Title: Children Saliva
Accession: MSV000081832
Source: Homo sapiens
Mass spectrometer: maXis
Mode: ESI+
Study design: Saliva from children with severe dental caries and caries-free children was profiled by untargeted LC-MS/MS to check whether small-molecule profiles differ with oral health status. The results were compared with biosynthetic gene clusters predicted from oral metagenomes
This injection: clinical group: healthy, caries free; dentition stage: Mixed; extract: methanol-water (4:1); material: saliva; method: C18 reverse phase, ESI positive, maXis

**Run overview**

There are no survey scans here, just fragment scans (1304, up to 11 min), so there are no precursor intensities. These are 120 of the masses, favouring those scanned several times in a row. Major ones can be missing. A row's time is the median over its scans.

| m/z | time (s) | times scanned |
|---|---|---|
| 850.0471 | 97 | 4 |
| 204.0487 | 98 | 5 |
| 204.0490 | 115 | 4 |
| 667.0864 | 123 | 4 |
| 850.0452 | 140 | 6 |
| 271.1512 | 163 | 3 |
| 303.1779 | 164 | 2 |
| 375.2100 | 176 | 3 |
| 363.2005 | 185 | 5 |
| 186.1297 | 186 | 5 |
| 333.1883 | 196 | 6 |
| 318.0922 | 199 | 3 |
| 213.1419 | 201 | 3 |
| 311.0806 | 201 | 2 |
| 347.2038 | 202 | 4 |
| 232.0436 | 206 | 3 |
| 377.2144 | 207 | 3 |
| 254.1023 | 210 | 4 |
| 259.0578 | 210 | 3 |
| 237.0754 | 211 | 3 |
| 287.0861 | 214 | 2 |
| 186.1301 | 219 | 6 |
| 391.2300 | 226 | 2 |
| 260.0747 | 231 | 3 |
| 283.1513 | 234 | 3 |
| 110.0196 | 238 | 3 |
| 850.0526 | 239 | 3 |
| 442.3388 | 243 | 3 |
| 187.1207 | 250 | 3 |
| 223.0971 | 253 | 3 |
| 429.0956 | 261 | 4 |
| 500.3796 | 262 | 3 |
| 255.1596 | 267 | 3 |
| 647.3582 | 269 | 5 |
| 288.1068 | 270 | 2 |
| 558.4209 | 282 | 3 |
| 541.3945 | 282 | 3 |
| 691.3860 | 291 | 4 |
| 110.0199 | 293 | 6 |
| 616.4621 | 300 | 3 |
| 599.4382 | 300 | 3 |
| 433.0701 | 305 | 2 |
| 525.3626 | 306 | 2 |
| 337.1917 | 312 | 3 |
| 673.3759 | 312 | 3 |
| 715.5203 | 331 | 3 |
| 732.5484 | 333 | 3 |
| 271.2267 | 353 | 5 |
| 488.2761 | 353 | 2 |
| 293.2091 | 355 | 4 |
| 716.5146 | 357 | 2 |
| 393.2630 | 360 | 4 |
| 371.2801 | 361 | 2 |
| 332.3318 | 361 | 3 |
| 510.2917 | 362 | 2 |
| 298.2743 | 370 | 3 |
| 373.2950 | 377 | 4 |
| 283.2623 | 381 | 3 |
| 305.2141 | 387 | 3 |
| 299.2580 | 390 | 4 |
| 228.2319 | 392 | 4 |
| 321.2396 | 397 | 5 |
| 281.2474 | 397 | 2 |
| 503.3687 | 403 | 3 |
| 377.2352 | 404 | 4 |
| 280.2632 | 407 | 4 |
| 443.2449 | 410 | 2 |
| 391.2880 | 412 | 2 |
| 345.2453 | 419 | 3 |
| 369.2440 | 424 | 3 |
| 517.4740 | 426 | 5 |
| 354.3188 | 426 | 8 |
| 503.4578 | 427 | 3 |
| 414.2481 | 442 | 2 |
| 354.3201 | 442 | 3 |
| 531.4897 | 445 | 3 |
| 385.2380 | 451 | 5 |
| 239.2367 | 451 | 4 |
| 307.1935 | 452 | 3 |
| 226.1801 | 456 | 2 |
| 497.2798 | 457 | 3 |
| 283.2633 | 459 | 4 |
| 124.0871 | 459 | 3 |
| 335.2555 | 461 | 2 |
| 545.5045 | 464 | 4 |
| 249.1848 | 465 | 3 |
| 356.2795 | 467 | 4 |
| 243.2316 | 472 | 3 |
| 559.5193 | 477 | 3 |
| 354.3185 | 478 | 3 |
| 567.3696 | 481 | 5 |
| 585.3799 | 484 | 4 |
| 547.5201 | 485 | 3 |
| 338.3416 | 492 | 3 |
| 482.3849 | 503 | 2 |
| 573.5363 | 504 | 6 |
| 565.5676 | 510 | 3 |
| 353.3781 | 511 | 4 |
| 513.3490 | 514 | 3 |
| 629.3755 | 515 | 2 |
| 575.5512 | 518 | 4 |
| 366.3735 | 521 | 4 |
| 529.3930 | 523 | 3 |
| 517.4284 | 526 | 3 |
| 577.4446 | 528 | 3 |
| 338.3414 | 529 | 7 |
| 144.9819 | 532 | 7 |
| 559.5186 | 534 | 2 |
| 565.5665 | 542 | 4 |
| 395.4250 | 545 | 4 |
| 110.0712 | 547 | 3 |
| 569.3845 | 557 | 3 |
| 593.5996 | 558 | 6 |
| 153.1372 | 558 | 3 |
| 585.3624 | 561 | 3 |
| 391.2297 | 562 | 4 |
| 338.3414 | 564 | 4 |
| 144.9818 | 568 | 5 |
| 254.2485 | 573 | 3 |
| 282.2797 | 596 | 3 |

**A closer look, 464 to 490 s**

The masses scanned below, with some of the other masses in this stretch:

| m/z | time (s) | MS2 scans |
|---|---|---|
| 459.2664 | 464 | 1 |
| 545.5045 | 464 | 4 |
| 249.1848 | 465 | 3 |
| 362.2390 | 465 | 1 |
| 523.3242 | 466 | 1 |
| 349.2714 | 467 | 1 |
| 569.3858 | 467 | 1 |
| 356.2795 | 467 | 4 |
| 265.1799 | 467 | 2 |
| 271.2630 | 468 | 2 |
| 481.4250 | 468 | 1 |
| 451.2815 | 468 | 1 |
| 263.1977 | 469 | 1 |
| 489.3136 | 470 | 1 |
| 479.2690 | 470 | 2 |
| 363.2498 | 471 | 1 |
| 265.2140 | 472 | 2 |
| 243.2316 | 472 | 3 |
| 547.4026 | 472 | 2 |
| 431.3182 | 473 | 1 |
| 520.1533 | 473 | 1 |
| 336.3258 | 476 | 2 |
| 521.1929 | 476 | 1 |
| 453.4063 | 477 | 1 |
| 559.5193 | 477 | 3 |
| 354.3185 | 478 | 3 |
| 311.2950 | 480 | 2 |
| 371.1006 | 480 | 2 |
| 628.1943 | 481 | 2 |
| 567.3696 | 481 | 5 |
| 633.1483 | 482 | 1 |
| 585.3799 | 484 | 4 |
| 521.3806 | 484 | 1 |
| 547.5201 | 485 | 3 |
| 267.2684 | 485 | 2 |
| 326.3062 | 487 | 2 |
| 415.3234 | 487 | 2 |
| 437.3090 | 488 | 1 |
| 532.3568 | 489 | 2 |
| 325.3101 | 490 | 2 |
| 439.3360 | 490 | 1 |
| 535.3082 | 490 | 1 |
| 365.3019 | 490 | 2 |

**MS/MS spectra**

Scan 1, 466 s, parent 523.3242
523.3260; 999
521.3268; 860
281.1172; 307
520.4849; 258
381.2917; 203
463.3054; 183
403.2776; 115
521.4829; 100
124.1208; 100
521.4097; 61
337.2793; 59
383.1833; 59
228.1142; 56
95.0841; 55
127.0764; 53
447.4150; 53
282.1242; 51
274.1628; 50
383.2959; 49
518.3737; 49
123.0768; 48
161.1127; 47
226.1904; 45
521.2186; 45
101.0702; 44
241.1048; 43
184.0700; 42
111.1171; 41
The ion is C27H48NaO8+. A better scan would help confirm this.

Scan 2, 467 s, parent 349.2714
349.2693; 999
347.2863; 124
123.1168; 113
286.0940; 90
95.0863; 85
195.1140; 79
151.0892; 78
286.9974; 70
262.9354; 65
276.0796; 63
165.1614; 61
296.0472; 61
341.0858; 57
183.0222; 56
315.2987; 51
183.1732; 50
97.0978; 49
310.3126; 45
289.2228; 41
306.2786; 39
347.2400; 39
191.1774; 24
Low-mass fragments fit 123.1168 C9H15+, 95.0863 C7H11+.

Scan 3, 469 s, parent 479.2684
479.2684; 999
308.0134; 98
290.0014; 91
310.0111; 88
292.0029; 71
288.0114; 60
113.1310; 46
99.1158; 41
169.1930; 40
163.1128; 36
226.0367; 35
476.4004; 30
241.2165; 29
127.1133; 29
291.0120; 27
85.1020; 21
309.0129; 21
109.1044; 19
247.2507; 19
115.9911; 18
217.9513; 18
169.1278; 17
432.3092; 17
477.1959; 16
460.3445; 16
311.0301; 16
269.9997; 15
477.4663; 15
Low-mass fragments fit 99.1158 C7H15+, 85.1020 C6H13+.

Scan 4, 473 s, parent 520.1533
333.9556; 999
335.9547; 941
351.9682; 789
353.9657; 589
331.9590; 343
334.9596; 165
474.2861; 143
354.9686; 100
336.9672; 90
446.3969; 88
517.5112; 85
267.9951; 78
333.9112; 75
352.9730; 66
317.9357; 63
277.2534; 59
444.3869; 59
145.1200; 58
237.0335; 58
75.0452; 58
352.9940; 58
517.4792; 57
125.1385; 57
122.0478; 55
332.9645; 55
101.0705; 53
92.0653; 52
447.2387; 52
Low-mass fragments fit 101.0705 C4H9N2O+. Formula candidates: C25H25F3N3O4S+, score 0.38.

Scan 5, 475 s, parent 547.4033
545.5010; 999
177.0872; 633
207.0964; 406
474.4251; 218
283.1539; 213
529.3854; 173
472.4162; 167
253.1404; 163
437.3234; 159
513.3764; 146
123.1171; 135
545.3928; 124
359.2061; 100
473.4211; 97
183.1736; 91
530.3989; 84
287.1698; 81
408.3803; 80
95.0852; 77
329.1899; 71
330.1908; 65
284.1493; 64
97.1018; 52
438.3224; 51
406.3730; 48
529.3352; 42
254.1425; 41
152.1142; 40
Tentative composition C30H59O6S+. A better scan would help confirm this. Much of the strong signal is not assigned to this ion.

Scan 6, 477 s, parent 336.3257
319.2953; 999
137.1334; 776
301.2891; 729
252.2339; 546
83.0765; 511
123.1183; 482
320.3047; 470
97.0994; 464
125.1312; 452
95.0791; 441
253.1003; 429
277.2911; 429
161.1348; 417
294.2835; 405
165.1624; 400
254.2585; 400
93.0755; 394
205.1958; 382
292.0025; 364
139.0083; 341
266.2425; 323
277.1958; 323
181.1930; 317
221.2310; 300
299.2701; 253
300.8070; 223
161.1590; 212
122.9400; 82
The ion is C22H42NO+. A better scan would help confirm this.

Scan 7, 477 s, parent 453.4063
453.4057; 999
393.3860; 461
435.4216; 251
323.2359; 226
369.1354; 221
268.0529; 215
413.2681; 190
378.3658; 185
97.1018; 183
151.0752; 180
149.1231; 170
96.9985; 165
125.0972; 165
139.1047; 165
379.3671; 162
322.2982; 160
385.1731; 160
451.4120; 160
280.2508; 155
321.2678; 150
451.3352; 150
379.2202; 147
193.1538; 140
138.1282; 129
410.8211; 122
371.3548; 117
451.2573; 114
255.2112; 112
Precursor loses C2H4O2 to 393.3860. Low-mass fragments fit 138.1282 C9H16N+, 97.1018 C7H13+.

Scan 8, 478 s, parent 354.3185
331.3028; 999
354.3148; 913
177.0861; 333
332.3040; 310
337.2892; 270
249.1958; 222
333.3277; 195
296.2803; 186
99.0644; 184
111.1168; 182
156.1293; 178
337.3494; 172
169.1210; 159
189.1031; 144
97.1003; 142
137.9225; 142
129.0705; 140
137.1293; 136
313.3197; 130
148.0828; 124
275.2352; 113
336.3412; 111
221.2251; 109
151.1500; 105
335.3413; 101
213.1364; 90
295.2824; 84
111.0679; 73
Low-mass fragments fit 129.0705 C10H9+, 111.1168 C8H15+, 97.1003 C7H13+.

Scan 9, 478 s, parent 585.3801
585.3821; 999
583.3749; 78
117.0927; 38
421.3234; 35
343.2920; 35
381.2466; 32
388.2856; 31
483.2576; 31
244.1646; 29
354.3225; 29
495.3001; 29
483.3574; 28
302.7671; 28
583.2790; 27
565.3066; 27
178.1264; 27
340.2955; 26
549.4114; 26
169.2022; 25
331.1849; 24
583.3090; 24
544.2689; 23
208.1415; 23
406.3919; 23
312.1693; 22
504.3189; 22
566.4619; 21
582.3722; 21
Tentative composition C30H58NaO7S+. This ion alone may not settle the call.

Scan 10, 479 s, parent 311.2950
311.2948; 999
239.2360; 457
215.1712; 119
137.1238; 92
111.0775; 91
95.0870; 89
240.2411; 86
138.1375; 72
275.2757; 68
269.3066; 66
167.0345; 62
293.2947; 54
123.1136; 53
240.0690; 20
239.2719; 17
Tentative composition C20H39O2+.

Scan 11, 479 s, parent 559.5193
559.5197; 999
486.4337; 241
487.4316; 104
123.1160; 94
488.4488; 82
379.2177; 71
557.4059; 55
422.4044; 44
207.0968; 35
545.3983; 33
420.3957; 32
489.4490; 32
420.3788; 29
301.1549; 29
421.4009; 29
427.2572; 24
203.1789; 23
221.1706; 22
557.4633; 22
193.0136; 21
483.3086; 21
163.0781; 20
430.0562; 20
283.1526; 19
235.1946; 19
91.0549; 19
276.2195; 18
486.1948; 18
Low-mass fragments fit 91.0549 C7H7+.

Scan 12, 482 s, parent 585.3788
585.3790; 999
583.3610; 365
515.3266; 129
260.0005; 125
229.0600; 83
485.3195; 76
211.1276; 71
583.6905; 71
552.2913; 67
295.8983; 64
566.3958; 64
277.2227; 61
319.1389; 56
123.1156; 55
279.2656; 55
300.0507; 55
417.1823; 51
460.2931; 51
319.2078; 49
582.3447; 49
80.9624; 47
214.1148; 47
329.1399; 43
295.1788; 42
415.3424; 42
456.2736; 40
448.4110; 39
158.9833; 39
Tentative composition C30H58NaO7S+. This ion alone may not settle the call.

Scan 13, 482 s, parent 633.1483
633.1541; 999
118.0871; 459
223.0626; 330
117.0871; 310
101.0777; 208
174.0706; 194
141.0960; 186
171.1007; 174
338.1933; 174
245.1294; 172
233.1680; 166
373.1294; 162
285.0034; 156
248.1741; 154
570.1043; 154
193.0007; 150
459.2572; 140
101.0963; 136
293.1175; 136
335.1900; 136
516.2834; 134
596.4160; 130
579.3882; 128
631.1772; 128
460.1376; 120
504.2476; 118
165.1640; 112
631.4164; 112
Low-mass fragments fit 165.1640 C12H21+, 118.0871 C5H12NO2+.

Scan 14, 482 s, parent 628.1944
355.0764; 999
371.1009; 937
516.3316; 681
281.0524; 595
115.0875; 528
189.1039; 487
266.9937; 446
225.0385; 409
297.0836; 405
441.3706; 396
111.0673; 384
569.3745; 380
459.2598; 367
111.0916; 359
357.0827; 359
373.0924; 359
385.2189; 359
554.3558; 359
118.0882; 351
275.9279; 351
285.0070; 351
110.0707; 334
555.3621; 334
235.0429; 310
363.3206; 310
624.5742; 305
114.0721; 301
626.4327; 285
Likely siloxane background ion. A better scan would help confirm this.

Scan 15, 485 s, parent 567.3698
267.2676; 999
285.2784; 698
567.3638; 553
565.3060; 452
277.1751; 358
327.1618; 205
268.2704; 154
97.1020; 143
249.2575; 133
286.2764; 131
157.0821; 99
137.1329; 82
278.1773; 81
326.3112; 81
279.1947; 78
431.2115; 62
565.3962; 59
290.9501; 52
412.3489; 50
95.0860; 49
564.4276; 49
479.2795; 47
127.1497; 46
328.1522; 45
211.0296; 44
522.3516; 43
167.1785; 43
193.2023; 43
Low-mass fragments fit 137.1329 C10H17+, 97.1020 C7H13+.

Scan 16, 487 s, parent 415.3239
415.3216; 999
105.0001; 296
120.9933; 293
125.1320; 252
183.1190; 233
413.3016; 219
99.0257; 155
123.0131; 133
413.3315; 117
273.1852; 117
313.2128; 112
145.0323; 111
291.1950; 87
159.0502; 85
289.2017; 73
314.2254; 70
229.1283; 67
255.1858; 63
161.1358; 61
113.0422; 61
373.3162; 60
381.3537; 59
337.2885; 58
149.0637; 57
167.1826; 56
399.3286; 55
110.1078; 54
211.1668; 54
Low-mass fragments fit 125.1320 C9H17+.

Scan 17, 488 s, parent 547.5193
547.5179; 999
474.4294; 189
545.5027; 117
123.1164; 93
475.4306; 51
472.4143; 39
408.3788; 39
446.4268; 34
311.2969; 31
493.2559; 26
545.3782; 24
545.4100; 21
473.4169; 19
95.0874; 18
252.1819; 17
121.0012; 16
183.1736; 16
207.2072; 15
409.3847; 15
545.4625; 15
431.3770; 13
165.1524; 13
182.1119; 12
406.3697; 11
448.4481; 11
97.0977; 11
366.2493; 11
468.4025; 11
Tentative composition C35H67N2O2+. A better scan would help confirm this.

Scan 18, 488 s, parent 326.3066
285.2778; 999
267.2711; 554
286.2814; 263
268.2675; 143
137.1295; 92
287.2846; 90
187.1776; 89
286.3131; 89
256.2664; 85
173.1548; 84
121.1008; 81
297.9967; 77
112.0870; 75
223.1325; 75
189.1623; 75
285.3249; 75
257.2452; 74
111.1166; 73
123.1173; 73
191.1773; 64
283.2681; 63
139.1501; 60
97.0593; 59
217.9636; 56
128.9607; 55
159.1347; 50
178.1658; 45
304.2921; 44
Tentative composition C20H40NO2+.
Peak assignments: 285.2778 C18H37O2+ (loss of C2H3N) | 123.1173 C9H15+ | 121.1008 C9H13+ | 111.1166 C8H15+

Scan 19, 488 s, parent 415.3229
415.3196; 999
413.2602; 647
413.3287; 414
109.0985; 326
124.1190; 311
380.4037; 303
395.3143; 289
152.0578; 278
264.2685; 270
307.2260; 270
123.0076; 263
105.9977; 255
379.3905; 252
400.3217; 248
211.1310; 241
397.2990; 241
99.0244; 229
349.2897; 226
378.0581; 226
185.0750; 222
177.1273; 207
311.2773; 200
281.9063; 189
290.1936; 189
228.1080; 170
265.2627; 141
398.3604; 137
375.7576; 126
Tentative composition C27H43O3+. A better scan would help confirm this. Much of the strong signal is not assigned to this ion.

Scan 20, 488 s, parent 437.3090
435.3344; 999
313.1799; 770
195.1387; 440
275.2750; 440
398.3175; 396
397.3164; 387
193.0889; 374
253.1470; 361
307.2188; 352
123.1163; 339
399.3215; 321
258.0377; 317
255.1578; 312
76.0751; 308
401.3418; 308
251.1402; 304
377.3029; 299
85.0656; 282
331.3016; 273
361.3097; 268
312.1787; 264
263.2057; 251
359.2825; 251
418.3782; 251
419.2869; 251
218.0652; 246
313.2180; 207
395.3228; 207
Low-mass fragments fit 123.1163 C9H15+, 85.0656 C5H9O+, 76.0751 C3H10NO+.

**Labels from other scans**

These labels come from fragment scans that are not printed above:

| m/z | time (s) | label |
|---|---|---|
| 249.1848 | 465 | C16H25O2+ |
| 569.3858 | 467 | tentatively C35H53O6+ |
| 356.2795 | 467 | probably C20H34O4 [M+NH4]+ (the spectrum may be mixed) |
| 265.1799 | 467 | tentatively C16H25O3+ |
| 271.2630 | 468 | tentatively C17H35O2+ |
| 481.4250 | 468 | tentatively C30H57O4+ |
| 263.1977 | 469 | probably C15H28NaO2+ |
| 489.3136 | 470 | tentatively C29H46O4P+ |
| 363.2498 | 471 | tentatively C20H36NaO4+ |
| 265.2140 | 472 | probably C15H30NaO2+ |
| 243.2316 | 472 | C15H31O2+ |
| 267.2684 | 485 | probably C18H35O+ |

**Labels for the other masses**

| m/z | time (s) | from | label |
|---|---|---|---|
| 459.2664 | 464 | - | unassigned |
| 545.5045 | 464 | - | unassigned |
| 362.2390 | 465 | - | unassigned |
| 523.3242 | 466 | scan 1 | probably C27H48NaO8+ |
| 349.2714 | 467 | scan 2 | unassigned |
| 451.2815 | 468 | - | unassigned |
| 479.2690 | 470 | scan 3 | unassigned |
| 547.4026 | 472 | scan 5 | tentatively C30H59O6S+ (the spectrum may be mixed) |
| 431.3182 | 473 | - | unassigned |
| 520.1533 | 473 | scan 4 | unassigned |
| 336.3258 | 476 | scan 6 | probably C22H42NO+ |
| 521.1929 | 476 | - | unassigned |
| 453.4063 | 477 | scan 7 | unassigned |
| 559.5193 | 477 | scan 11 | unassigned |
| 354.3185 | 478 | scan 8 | unassigned |
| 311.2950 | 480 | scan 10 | tentatively C20H39O2+ |
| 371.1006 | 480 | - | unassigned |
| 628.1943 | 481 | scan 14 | probably a siloxane background ion |
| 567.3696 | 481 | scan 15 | unassigned |
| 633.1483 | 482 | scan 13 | unassigned |
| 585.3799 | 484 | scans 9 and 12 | tentatively C30H58NaO7S+ |
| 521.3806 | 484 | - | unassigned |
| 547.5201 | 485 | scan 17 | tentatively C35H67N2O2+ |
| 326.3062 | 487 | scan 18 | tentatively C20H40NO2+ |
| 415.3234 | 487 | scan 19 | tentatively C27H43O3+ (the spectrum may be mixed) |
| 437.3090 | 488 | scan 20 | unassigned |
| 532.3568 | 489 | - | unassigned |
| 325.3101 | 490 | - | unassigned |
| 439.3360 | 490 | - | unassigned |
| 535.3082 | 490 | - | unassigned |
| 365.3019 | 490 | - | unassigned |